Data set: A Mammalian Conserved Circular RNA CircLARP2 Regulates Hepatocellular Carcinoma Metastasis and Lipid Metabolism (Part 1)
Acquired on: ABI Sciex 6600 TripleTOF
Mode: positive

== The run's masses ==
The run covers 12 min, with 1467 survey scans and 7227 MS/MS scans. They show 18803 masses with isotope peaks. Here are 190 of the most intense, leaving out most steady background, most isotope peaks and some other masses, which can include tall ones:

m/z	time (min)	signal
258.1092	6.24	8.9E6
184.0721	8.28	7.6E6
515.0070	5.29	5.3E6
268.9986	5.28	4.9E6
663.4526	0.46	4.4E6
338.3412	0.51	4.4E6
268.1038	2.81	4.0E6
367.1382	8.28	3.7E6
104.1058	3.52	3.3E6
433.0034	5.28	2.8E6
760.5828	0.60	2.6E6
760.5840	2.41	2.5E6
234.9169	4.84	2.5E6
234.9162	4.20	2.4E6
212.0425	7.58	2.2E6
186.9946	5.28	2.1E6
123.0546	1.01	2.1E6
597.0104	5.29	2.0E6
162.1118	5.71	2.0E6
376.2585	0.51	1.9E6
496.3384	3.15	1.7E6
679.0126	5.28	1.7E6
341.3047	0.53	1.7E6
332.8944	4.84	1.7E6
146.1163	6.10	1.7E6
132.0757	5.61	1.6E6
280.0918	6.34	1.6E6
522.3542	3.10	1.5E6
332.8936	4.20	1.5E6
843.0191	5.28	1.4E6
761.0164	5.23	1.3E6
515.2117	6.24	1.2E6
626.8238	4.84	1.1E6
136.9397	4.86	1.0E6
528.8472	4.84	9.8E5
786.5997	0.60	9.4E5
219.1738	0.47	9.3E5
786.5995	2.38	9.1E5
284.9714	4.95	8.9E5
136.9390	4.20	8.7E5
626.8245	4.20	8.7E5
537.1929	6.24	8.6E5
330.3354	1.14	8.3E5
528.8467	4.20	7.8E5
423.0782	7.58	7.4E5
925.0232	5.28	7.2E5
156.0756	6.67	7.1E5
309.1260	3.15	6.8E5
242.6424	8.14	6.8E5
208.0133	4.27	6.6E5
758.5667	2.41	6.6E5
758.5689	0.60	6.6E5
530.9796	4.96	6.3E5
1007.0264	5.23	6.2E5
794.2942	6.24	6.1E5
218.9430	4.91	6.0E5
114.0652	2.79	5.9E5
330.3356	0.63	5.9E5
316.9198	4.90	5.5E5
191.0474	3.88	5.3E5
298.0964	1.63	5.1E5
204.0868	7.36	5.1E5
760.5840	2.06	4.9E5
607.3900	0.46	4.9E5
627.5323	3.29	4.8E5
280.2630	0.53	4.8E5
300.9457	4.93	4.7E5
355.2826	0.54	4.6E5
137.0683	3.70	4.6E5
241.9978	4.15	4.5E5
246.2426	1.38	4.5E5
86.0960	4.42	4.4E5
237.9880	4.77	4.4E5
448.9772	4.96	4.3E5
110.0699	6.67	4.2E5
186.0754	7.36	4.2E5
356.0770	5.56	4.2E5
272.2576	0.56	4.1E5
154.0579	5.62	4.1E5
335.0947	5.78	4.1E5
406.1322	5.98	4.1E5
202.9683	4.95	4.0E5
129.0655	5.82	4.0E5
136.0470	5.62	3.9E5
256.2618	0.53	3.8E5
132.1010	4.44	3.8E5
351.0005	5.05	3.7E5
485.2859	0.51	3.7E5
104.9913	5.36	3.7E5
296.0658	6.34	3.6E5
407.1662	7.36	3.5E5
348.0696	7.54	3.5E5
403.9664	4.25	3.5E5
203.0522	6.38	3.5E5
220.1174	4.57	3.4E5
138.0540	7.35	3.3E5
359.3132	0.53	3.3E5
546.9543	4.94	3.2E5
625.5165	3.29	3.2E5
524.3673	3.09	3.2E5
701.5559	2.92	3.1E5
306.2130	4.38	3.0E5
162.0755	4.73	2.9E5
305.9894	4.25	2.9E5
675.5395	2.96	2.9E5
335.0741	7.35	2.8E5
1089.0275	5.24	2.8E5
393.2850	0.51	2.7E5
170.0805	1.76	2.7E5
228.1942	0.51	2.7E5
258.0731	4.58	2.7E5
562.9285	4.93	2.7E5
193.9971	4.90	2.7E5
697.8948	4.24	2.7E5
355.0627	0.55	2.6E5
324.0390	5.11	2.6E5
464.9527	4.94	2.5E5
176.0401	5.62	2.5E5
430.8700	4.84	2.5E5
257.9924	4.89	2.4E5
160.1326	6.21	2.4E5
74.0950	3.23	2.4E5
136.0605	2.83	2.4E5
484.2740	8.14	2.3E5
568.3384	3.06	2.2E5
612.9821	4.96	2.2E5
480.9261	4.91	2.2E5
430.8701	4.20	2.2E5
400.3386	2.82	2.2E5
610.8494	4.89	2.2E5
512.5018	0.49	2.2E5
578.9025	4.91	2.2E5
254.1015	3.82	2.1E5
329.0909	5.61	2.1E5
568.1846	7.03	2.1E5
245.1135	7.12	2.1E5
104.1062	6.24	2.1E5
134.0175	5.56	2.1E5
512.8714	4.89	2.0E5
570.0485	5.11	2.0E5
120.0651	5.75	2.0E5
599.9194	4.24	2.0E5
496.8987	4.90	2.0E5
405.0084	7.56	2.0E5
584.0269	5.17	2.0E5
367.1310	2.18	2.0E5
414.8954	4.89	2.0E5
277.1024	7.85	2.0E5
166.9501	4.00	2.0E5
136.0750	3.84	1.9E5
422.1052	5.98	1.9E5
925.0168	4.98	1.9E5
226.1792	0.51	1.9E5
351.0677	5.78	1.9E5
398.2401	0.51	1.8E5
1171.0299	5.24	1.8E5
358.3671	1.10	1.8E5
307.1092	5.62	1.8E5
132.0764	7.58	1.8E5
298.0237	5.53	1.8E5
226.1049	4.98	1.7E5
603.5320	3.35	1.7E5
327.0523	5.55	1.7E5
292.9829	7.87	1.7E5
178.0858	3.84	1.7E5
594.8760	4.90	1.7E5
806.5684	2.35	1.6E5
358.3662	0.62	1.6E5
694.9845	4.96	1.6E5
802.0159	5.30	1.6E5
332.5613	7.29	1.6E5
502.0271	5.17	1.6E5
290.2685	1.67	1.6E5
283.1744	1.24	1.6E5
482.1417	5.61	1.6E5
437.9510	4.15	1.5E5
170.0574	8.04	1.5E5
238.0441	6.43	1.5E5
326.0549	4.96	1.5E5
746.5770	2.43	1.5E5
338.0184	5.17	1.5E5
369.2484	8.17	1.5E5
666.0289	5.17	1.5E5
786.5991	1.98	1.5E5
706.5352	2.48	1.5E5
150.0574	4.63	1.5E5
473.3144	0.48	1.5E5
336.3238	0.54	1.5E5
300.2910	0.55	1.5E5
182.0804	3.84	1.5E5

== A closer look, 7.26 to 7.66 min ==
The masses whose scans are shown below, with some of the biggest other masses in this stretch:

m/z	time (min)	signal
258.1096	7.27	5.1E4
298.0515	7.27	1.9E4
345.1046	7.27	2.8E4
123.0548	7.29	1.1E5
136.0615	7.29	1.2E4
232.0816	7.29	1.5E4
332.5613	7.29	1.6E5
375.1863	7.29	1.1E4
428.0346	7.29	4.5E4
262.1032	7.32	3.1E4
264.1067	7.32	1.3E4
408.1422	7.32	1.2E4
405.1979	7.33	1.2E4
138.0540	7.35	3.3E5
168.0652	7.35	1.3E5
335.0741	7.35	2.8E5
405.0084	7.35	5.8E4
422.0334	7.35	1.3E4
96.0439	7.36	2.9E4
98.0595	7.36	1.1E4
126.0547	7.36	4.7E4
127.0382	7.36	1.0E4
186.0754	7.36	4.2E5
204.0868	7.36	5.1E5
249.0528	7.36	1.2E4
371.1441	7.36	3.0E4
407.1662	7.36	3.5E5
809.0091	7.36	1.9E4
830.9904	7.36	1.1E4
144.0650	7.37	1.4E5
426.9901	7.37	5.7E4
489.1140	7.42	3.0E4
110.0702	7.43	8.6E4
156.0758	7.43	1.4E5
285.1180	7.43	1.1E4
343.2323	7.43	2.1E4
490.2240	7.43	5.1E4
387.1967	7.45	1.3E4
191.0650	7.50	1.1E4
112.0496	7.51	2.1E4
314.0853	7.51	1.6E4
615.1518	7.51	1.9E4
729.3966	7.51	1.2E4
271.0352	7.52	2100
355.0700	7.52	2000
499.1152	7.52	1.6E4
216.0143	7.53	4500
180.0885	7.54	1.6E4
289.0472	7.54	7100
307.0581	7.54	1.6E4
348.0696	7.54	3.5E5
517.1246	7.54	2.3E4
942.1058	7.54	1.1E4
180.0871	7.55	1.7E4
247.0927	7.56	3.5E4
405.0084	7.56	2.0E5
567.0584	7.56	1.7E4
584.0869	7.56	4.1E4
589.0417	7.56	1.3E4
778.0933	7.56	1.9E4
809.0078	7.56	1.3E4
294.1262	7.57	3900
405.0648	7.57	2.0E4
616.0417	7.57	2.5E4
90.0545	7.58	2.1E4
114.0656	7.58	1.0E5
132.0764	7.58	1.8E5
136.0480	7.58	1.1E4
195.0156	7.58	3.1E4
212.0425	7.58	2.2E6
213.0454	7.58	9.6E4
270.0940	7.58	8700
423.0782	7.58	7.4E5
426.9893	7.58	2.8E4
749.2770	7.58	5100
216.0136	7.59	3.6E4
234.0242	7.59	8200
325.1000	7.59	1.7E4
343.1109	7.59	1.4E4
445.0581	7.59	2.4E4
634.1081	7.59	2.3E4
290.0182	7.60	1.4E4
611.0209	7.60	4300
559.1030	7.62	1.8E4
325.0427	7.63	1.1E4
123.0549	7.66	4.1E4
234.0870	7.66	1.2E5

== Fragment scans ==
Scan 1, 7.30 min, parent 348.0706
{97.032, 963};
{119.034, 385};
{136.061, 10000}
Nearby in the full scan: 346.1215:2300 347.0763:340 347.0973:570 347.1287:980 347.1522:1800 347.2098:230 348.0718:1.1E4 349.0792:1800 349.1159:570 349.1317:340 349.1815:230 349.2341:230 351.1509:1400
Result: [M+H]+ of C10H14N5O7P; best candidate, uncertain: adenosine 5'-monophosphate, Nc1ncnc2c1ncn2C1OC(COP(=O)(O)O)C(O)C1O. Likely class: Purine nucleotides.
Ranked candidates for C10H14N5O7P [M+H]+:
  adenosine 5'-monophosphate, Nc1ncnc2c1ncn2C1OC(COP(=O)(O)O)C(O)C1O (0.69)
  2'-Adenylic acid, Nc1ncnc2c1ncn2C1OC(CO)C(O)C1OP(=O)(O)O (0.04)
  3'-AMP, Nc1ncnc2c1ncn2C1OC(CO)C(OP(=O)(O)O)C1O (0.03)
  other (0.24)

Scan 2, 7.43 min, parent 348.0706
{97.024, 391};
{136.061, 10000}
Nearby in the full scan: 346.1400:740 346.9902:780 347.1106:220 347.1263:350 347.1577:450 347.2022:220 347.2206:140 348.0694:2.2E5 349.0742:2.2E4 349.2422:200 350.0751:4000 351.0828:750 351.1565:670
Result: [M+H]+ of C10H14N5O7P; a weak lead is adenosine 5'-monophosphate, Nc1ncnc2c1ncn2C1OC(COP(=O)(O)O)C(O)C1O or something close to it.
Ranked candidates for C10H14N5O7P [M+H]+:
  adenosine 5'-monophosphate, Nc1ncnc2c1ncn2C1OC(COP(=O)(O)O)C(O)C1O (0.48)
  other (0.52)

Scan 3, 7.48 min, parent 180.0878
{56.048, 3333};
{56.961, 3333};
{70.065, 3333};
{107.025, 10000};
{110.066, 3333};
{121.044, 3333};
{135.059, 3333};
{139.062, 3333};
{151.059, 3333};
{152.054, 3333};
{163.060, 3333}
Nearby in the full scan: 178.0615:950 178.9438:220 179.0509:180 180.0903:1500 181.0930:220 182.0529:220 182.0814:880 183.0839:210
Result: Ion formula probably C7H10N5O+. A better scan would help confirm this. Some main peaks are unassigned, so the spectrum may be mixed.

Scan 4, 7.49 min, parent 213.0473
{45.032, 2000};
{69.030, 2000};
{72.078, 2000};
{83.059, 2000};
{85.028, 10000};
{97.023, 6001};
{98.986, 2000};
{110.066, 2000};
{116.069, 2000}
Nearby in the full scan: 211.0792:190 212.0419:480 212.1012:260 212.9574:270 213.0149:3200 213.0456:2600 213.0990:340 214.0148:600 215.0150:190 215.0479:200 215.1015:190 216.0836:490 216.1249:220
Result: C6H10N2NaO5+; most likely C6H10N2O5 as [M+Na]+. No structure assigned. Likely class: Carboxylic acids and derivatives. Another ion of the same compound would help confirm this.
Annotated peaks:
  m/z 45.032 C2H5O+ (loss of C4H5N2NaO4)
  m/z 69.030 C2H6NaO+ (loss of C4H4N2O4)
  m/z 83.059 C4H7N2+ (loss of C2H3NaO5)
  m/z 85.028 C4H5O2+ (loss of C2H5N2NaO3)

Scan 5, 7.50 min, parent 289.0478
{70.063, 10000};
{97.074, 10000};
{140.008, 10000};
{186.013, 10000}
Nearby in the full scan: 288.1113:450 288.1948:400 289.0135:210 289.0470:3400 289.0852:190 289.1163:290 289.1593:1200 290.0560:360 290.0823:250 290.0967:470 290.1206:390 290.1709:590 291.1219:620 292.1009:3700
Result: Ion formula probably C10H13N2O6S+. Another ion of the same compound would help confirm this.

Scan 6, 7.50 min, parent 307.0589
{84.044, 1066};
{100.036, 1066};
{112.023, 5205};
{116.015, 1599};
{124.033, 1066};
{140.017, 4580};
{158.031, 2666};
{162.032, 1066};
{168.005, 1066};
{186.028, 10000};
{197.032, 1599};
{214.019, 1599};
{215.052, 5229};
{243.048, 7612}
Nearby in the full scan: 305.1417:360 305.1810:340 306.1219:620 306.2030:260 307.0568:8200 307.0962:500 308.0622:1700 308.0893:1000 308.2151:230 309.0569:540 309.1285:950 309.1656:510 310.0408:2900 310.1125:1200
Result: C10H15N2O7S+; most likely C10H14N2O7S as [M+H]+. No structure assigned. Likely class: Carboxylic acids and derivatives. A better scan would help confirm this.
Annotated peaks:
  m/z 84.044 C4H6NO+
  m/z 112.023 CH6NO5+ (loss of C9H9NO2S)
  m/z 140.017 C6H6NOS+ (loss of C4H9NO6)
  m/z 243.048 C10H11O7+ (loss of H4N2S)

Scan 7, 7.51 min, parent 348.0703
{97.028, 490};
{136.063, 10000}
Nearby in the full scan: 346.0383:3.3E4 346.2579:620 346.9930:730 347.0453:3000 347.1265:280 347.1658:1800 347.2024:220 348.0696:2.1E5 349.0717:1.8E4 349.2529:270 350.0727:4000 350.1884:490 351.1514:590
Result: [M+H]+ of C10H14N5O7P; best candidate, uncertain: adenosine 5'-monophosphate, Nc1ncnc2c1ncn2C1OC(COP(=O)(O)O)C(O)C1O.
Ranked candidates for C10H14N5O7P [M+H]+:
  adenosine 5'-monophosphate, Nc1ncnc2c1ncn2C1OC(COP(=O)(O)O)C(O)C1O (0.69)
  2'-Adenylic acid, Nc1ncnc2c1ncn2C1OC(CO)C(O)C1OP(=O)(O)O (0.04)
  3'-AMP, Nc1ncnc2c1ncn2C1OC(CO)C(OP(=O)(O)O)C1O (0.03)
  other (0.24)
Annotated peaks:
  m/z 97.028 C5H5O2+

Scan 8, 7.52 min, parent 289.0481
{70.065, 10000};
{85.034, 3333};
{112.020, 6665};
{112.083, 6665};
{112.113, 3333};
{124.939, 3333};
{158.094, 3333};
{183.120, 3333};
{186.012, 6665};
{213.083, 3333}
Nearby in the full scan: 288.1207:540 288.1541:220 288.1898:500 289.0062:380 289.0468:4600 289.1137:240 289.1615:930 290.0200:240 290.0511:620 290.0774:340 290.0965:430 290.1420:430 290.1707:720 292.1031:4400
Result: Ion formula probably C10H13N2O6S+. Another ion of the same compound would help confirm this. Some main peaks are unassigned, so the spectrum may be mixed.

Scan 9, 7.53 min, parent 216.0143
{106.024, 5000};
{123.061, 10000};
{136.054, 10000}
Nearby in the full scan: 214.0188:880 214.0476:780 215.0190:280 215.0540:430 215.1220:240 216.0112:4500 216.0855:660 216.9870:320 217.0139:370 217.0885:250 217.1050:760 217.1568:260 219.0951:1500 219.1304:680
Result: Composition C4H8N3NaO4P+; not identified further. Another ion of the same compound would help confirm this. Some main peaks are unassigned, so the spectrum may be mixed.

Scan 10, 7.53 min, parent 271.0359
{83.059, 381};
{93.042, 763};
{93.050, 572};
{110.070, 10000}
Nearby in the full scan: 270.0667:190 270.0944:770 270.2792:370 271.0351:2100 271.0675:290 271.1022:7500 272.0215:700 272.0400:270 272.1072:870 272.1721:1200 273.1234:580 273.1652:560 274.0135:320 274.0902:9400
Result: Formula candidates: C8H12N2NaO5S+ 0.11. The spectrum may be mixed.

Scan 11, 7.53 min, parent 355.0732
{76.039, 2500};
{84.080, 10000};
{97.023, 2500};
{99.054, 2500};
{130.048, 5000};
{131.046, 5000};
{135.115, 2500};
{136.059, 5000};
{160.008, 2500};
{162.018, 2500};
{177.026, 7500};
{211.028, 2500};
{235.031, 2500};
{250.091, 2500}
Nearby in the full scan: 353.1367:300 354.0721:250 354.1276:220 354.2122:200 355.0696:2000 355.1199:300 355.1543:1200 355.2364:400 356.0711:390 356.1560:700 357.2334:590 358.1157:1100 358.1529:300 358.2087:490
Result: By mass alone: 84.080 C5H10N+, 76.039 C2H6NO2+. Formula candidates: C12H16N2NaO9+ 0.41.

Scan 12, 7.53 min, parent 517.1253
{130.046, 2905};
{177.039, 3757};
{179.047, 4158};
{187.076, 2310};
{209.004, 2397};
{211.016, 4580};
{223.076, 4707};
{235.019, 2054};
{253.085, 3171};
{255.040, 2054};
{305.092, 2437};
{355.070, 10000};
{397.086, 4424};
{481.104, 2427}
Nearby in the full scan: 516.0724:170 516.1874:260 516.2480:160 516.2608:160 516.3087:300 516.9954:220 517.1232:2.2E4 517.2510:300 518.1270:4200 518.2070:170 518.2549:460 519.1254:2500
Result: Neutral losses: 2 H2O to 481.104, C6H10O5 to 355.070.

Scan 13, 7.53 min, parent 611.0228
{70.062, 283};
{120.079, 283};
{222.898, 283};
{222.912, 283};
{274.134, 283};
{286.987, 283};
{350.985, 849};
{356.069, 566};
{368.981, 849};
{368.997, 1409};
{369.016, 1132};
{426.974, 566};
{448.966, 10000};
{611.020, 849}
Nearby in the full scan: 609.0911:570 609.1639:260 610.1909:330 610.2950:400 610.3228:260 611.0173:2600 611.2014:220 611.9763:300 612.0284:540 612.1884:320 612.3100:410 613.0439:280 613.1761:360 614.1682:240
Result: Likely inorganic or metal-containing ion.

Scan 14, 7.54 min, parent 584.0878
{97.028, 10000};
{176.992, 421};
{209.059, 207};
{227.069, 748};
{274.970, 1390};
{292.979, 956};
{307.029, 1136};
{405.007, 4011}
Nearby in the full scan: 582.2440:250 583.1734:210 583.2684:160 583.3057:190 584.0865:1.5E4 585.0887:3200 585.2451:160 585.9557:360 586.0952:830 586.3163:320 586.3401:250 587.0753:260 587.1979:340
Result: [M+NH4]+, C15H24N2O17P2, O=c1ccn(C2OC(COP(=O)(O)OP(=O)(O)OC3OC(CO)C(O)C(O)C3O)C(O)C2O)c(=O)[nH]1, Uridine diphosphate glucose [level 2] No standard was run, so an isomer is possible.
Annotated peaks:
  m/z 97.028 C5H5O2+

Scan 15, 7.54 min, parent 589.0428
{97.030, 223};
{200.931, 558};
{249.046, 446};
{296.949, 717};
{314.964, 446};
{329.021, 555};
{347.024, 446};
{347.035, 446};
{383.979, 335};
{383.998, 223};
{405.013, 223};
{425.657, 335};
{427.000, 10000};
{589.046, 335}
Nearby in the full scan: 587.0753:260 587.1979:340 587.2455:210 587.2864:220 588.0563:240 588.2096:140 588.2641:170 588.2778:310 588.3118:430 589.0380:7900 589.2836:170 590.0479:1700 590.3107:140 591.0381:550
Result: Appears at about the same time as scan 14, and the two masses fit one molecule, C15H24N2O17P2, as [M+NH4]+ there and [M+Na]+ here. [M+Na]+ of C15H24N2O17P2; a weak lead is Uridine diphosphate glucose, O=c1nc(O)ccn1C1OC(COP(=O)(O)OP(=O)(O)OC2OC(CO)C(O)C(O)C2O)C(O)C1O or something close to it. Likely class: Pyrimidine nucleotides.
Ranked candidates for C15H24N2O17P2 [M+Na]+:
  Uridine diphosphate glucose, O=c1nc(O)ccn1C1OC(COP(=O)(O)OP(=O)(O)OC2OC(CO)C(O)C(O)C2O)C(O)C1O (0.31)
  O=c1ccn(C2OC(COP(=O)(OC3OC(CO)C(O)C(O)C3O)OP(=O)(O)O)C(O)C2O)c(=O)[nH]1 (0.12)
  O=c1ccn(C2OC(COP(=O)(O)OP(=O)(O)OC3OC(C(O)CO)C(O)C3O)C(O)C2O)c(=O)[nH]1 (0.07)
  O=CC(O)C(O)C(O)C(CO)OP(=O)(OCC1OC(n2ccc(=O)[nH]c2=O)C(O)C1O)OP(=O)(O)O (0.04)
  other (0.46)

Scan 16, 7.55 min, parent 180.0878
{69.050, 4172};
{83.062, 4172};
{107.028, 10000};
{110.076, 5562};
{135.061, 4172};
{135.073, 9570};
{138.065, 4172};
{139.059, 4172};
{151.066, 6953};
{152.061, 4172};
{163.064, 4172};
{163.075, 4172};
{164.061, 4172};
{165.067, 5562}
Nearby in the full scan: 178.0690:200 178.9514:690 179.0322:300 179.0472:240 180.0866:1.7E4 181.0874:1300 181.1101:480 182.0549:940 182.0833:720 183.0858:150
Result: Ion formula probably C7H10N5O+. A better scan would help confirm this. Some main peaks are unassigned, so the spectrum may be mixed.

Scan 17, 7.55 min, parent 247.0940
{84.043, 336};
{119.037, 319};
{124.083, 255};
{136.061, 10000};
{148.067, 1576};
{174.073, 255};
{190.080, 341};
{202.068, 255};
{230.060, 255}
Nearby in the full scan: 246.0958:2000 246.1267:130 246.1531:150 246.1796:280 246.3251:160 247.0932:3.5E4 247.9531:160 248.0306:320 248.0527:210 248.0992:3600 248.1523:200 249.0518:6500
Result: Composition C10H11N6O2+; not identified further.
Ranked candidates for C10H10N6O2 [M+H]+:
  Nc1ncnc2c1ncn2C1CCC(=O)NC1=O (in silico) (0.09)
  O=C1CCC(C(=O)Nc2ncnc3nc[nH]c23)N1 (in silico) (0.06)
  other (0.85)
Annotated peaks:
  m/z 136.061 C5H6N5+ (loss of C5H5NO2)

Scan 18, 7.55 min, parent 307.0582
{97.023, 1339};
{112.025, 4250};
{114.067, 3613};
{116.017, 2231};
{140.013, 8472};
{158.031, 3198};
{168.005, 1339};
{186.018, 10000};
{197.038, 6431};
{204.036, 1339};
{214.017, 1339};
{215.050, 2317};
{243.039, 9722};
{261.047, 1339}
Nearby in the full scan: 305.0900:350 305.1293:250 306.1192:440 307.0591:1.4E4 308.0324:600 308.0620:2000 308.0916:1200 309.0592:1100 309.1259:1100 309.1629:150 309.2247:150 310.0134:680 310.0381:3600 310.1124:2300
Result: C10H15N2O7S+; most likely C10H14N2O7S as [M+H]+. No structure assigned. Likely class: Carboxylic acids and derivatives. A better scan would help confirm this.
Annotated peaks:
  m/z 112.025 CH6NO5+ (loss of C9H9NO2S)
  m/z 116.017 C4H6NOS+ (loss of C6H9NO6)
  m/z 197.038 C8H9N2O2S+ (loss of C2H6O5)
  m/z 214.017 C8H8NO4S+ (loss of C2H7NO3)

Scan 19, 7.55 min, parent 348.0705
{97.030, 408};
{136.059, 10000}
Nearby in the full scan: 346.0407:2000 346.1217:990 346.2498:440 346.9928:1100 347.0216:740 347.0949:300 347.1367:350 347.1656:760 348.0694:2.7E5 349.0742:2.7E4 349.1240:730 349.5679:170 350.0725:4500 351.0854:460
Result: [M+H]+ of C10H14N5O7P; best candidate, uncertain: adenosine 5'-monophosphate, Nc1ncnc2c1ncn2C1OC(COP(=O)(O)O)C(O)C1O. Likely class: Purine nucleotides.
Ranked candidates for C10H14N5O7P [M+H]+:
  adenosine 5'-monophosphate, Nc1ncnc2c1ncn2C1OC(COP(=O)(O)O)C(O)C1O (0.69)
  2'-Adenylic acid, Nc1ncnc2c1ncn2C1OC(CO)C(O)C1OP(=O)(O)O (0.04)
  3'-AMP, Nc1ncnc2c1ncn2C1OC(CO)C(OP(=O)(O)O)C1O (0.03)
  other (0.24)
Annotated peaks:
  m/z 136.059 C4H10NO4+

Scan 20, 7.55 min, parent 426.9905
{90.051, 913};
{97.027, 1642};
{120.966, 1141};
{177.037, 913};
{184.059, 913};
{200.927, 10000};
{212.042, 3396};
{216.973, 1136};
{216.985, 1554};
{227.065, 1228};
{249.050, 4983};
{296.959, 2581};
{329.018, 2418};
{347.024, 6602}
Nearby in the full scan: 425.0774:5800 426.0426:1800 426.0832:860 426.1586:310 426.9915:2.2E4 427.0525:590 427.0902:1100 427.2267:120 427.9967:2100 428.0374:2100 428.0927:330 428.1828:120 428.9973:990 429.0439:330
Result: Composition C9H14N2NaO12P2+; not identified further. Another ion of the same compound would help confirm this.

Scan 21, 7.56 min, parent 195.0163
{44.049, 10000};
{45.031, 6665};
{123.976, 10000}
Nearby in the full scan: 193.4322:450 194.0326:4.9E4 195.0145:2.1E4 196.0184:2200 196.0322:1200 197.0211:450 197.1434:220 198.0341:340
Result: Composition C4H8N2O5P+; not identified further. Another ion of the same compound would help confirm this. Some main peaks are unassigned, so the spectrum may be mixed.

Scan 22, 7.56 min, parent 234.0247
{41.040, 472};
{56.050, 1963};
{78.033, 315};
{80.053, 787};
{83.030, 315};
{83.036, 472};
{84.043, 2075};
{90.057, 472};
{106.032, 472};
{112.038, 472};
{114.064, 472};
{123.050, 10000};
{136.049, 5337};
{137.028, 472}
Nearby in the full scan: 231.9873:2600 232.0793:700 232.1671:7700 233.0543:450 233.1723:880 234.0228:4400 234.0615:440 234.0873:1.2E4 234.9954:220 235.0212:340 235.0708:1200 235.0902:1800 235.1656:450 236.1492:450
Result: Composition C4H10N3NaO5P+; not identified further. Another ion of the same compound would help confirm this. The spectrum may be mixed.

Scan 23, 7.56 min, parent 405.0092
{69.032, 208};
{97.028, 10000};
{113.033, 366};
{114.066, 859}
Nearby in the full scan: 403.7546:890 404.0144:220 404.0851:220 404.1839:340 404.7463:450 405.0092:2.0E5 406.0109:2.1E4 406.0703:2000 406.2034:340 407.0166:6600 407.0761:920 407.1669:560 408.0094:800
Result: Elutes with scan 20, and the two masses fit one molecule, C9H14N2O12P2, as [M+Na]+ there and [M+H]+ here. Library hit: Uridine 5'-diphosphate; C9H14N2O12P2; [M+H]+; O=c1ccn(C2OC(COP(=O)(O)OP(=O)(O)O)C(O)C2O)c(=O)[nH]1. A positional isomer or stereoisomer could give the same spectrum. Belongs to Pyrimidine nucleotides.
Annotated peaks:
  m/z 69.032 C4H5O+
  m/z 97.028 C5H5O2+

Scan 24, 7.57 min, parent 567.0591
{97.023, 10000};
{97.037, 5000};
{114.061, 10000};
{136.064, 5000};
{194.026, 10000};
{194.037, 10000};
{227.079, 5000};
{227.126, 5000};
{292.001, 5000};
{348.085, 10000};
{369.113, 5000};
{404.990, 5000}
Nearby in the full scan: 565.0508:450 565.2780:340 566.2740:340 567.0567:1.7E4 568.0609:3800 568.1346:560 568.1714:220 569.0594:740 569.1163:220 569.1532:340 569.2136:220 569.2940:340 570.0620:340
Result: Composition C15H25N2O17P2+; not identified further. Likely class: Pyrimidine nucleotides. A better scan would help confirm this.
Annotated peaks:
  m/z 227.126 C12H19O4+
  m/z 292.001 C12H7NO6P+
  m/z 348.085 C13H19NO8P+
  m/z 369.113 C12H21N2O11+ (loss of C3H4O6P2)

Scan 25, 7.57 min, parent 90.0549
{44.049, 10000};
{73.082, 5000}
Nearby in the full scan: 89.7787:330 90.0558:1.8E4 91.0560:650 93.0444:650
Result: Ion formula probably C3H8NO2+. Possibly formed in the source.
Annotated peaks:
  m/z 44.049 C2H6N+ (loss of CH2O2)

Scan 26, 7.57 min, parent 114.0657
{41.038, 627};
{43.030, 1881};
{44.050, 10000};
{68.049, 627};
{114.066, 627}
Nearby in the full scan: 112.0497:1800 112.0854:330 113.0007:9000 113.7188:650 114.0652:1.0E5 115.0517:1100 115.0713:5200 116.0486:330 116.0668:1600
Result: [M+H]+ of C4H7N3O; a weak lead is Creatinine, CN1CC(=O)NC1=N or something close to it.
Ranked candidates for C4H7N3O [M+H]+:
  Creatinine, CN1CC(=O)NC1=N (0.35)
  other (0.65)
Annotated peaks:
  m/z 41.038 C3H5+ (loss of CH3N3O)
  m/z 44.050 C2H6N+ (loss of C2H2N2O)
  m/z 114.066 C4H8N3O+ precursor

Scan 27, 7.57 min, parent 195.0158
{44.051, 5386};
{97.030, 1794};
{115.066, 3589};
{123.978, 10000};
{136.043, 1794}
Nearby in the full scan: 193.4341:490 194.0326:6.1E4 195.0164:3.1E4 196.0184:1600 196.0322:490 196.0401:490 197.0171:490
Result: Composition C4H8N2O5P+; not identified further. Another ion of the same compound would help confirm this.
Annotated peaks:
  m/z 123.978 CH3NO4P+ (loss of C3H5NO)

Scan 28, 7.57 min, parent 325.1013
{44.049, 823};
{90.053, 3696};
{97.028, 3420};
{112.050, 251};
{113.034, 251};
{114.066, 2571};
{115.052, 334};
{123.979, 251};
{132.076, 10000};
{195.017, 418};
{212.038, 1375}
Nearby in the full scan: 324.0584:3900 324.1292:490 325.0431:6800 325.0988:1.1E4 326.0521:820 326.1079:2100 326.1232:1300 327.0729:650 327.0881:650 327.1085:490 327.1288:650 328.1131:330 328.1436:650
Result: By mass alone: 90.053 C3H8NO2+, 44.049 C2H6N+.

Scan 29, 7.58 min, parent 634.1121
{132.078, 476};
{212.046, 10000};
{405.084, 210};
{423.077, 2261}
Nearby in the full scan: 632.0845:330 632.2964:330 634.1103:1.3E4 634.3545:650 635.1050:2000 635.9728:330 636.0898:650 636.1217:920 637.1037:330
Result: No annotation.

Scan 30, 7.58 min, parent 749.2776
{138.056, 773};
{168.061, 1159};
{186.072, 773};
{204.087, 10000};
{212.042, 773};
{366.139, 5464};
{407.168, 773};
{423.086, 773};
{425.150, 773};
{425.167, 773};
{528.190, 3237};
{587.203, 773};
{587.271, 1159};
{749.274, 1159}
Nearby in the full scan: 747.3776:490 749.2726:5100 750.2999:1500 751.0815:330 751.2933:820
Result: C28H49N2O21+; most likely C28H48N2O21 as [M+H]+. No structure assigned. A better scan would help confirm this.
Annotated peaks:
  m/z 204.087 C8H14NO5+
  m/z 366.139 C14H24NO10+
  m/z 423.086 C14H19N2O13+
  m/z 425.150 C13H29O15+
  m/z 425.167 C17H29O12+
  m/z 528.190 C20H34NO15+
  m/z 749.274 C28H49N2O21+ precursor

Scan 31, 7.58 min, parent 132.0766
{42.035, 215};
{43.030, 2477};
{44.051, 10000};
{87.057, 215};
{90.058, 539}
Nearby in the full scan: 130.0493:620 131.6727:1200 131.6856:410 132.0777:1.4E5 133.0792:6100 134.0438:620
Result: Composition C4H10N3O2+; not identified further. Another ion of the same compound would help confirm this. Some main peaks are unassigned, so the spectrum may be mixed.

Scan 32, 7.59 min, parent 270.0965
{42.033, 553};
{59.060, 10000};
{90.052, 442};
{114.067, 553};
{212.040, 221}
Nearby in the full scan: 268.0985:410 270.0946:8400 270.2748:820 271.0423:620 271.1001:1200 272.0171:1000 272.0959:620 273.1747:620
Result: By mass alone: 59.060 C2H7N2+, 42.033 C2H4N+.

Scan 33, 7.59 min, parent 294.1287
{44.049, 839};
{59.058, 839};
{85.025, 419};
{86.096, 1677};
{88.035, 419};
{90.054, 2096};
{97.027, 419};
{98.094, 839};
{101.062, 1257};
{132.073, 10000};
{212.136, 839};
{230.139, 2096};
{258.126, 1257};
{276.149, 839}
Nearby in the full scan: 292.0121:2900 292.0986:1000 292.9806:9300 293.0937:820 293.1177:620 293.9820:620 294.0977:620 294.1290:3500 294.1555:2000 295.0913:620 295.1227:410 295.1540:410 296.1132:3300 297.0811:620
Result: By mass alone: 90.054 C3H8NO2+, 86.096 C5H12N+, 44.049 C2H6N+.

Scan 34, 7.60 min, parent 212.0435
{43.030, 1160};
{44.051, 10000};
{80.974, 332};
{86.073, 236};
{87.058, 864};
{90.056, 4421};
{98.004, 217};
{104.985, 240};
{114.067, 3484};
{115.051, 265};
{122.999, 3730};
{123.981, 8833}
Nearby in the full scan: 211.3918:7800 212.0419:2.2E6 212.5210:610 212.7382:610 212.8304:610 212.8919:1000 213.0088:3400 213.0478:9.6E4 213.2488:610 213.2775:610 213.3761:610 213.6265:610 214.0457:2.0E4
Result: Comes out with scan 22, and the two masses fit one molecule, C4H10N3O5P, as [M+Na]+ there and [M+H]+ here. So this ion is probably C4H11N3O5P+.
Annotated peaks:
  m/z 114.067 C4H8N3O+ (loss of H3PO4)

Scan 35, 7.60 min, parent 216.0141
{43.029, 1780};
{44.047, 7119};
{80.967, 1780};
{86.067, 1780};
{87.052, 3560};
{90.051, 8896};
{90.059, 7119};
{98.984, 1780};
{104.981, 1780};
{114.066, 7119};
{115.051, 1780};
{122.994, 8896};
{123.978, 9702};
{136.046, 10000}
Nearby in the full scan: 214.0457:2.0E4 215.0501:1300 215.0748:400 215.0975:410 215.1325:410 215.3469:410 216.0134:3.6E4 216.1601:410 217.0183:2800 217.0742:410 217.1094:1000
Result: Composition C4H8N3NaO4P+; not identified further. Another ion of the same compound would help confirm this. Some main peaks are unassigned, so the spectrum may be mixed.

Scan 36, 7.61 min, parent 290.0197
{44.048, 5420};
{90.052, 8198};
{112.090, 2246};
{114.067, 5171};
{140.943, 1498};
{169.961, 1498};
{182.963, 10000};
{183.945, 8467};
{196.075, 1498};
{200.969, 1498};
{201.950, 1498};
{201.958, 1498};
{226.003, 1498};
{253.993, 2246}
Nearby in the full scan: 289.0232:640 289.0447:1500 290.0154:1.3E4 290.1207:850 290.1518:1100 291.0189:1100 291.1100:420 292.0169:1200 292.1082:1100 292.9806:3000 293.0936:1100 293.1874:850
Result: Neutral losses: CH2O2 + H2O to 226.003.

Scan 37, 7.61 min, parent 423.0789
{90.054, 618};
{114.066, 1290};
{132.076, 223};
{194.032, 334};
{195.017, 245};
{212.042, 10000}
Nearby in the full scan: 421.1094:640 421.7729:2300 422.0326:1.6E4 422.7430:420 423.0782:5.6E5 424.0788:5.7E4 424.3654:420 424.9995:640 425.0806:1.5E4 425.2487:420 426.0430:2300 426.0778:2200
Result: Comes out with scan 22, and the two masses fit one molecule, C4H10N3O5P, as [M+Na]+ there and [2M+H]+ here. That would make the ion C8H21N6O10P2+.
Annotated peaks:
  m/z 114.066 C4H8N3O+

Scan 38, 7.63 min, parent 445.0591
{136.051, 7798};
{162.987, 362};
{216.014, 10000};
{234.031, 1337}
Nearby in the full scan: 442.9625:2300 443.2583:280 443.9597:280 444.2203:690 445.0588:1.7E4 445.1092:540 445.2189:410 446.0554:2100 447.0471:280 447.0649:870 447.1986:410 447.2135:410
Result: Ion formula probably C8H20N6NaO10P2+. Likely class: Carboxylic acids and derivatives.

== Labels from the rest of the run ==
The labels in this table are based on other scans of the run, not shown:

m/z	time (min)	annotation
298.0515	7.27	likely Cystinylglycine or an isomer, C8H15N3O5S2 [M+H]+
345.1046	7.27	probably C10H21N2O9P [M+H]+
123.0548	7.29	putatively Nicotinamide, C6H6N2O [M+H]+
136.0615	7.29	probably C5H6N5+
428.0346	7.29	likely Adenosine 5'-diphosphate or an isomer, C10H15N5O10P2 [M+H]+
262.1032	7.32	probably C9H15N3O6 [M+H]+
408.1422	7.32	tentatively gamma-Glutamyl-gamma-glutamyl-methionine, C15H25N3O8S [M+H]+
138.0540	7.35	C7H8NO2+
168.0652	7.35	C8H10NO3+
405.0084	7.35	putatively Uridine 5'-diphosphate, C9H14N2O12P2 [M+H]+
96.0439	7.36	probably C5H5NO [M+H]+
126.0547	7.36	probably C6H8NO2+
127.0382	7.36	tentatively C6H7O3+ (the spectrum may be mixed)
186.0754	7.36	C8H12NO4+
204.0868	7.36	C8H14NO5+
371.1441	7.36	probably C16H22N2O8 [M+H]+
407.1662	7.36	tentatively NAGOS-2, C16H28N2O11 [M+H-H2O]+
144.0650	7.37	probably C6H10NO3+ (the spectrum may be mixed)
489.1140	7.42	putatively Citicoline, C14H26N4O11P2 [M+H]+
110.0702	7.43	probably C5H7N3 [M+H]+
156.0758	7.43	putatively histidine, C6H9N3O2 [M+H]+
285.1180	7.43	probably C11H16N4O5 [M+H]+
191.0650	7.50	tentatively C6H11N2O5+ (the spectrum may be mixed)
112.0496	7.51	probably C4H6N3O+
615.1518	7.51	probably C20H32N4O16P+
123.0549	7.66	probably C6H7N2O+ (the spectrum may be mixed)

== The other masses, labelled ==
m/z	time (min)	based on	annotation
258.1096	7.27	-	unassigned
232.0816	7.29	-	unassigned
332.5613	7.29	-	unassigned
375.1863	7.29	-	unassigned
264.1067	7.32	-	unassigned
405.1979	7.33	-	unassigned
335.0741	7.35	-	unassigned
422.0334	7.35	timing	probably [M+NH4]+ of the molecule that gives 405.0084 (putatively Uridine 5'-diphosphate)
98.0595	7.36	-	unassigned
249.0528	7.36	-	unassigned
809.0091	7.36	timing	probably [2M+H]+ of the molecule that gives 405.0084 (putatively Uridine 5'-diphosphate)
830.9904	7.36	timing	probably [2M+Na]+ of the molecule that gives 405.0084 (putatively Uridine 5'-diphosphate)
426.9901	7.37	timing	probably [M+Na]+ of the molecule that gives 405.0084 (putatively Uridine 5'-diphosphate)
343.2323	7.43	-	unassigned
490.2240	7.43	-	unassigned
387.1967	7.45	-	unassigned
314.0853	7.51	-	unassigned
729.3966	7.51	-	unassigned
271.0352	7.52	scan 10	unassigned
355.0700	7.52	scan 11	unassigned
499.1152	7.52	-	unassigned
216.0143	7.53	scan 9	probably C4H8N3NaO4P+ (the spectrum may be mixed)
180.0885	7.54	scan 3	tentatively C7H10N5O+ (the spectrum may be mixed)
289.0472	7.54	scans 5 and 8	tentatively C10H13N2O6S+
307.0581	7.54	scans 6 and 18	probably C10H14N2O7S [M+H]+
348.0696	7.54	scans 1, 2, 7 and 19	tentatively adenosine 5'-monophosphate, C10H14N5O7P [M+H]+
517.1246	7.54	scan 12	unassigned
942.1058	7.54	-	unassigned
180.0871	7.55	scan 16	tentatively C7H10N5O+ (the spectrum may be mixed)
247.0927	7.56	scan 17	C10H11N6O2+
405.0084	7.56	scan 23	putatively Uridine 5'-diphosphate, C9H14N2O12P2 [M+H]+
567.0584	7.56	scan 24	probably C15H25N2O17P2+
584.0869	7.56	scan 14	putatively Uridine diphosphate glucose or an isomer, C15H24N2O17P2 [M+NH4]+
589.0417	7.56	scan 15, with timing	probably [M+Na]+ of the molecule that gives 584.0869 (putatively Uridine diphosphate glucose or an isomer)
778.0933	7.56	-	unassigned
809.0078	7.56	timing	probably [2M+H]+ of the molecule that gives 405.0084 (putatively Uridine 5'-diphosphate)
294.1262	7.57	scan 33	unassigned
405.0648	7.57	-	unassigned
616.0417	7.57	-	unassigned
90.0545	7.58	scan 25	tentatively C3H8NO2+
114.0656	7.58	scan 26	tentatively Creatinine or an isomer, C4H7N3O [M+H]+
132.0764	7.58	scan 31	probably C4H10N3O2+ (the spectrum may be mixed)
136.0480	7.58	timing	probably [M+Na]+ of the molecule that gives 114.0656 (tentatively Creatinine or an isomer)
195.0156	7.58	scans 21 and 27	probably C4H8N2O5P+ (the spectrum may be mixed)
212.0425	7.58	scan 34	tentatively C4H11N3O5P+, which with 234.0242 and 423.0782 fits [M+H]+ of C4H10N3O5P
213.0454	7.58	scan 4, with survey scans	probably an isotope peak of 212.0425, and not the ion that its scan alone suggests
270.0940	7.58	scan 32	unassigned
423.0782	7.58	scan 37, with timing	probably [2M+H]+ of the molecule that gives 212.0425 (tentatively C4H10N3O5P)
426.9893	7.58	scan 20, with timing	probably [M+Na]+ of the molecule that gives 405.0084 (putatively Uridine 5'-diphosphate)
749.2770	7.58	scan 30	probably C28H48N2O21 [M+H]+
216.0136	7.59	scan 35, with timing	C4H8N3NaO4P+, probably an in-source fragment of the molecule that gives 445.0581 (tentatively C8H20N6NaO10P2+)
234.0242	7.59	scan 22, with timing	probably [M+Na]+ of the molecule that gives 212.0425 (tentatively C4H10N3O5P)
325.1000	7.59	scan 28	unassigned
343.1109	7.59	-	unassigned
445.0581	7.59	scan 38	tentatively C8H20N6NaO10P2+
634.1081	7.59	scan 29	unassigned
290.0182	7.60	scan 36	unassigned
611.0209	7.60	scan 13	probably an inorganic or metal-containing ion
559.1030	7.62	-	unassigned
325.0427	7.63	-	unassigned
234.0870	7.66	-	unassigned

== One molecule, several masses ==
- At 7.35 min, 5 masses probably come from one molecule, putatively Uridine 5'-diphosphate (C9H14N2O12P2): 405.0084 [M+H]+, 426.9901 [M+Na]+, 422.0334 [M+NH4]+, 809.0091 [2M+H]+ and 830.9904 [2M+Na]+.
- At 7.56 min, 3 masses probably come from one molecule, putatively Uridine 5'-diphosphate (C9H14N2O12P2): 405.0084 [M+H]+, 426.9893 [M+Na]+ and 809.0078 [2M+H]+.
- At 7.56 min, 2 masses probably come from one molecule, putatively Uridine diphosphate glucose or an isomer (C15H24N2O17P2): 584.0869 [M+NH4]+ and 589.0417 [M+Na]+.
- At 7.58 min, 2 masses probably come from one molecule, tentatively Creatinine or an isomer (C4H7N3O): 114.0656 [M+H]+ and 136.0480 [M+Na]+.
- At 7.58 min, 3 masses probably come from one molecule, C4H10N3O5P: 212.0425 [M+H]+, 234.0242 [M+Na]+ and 423.0782 [2M+H]+.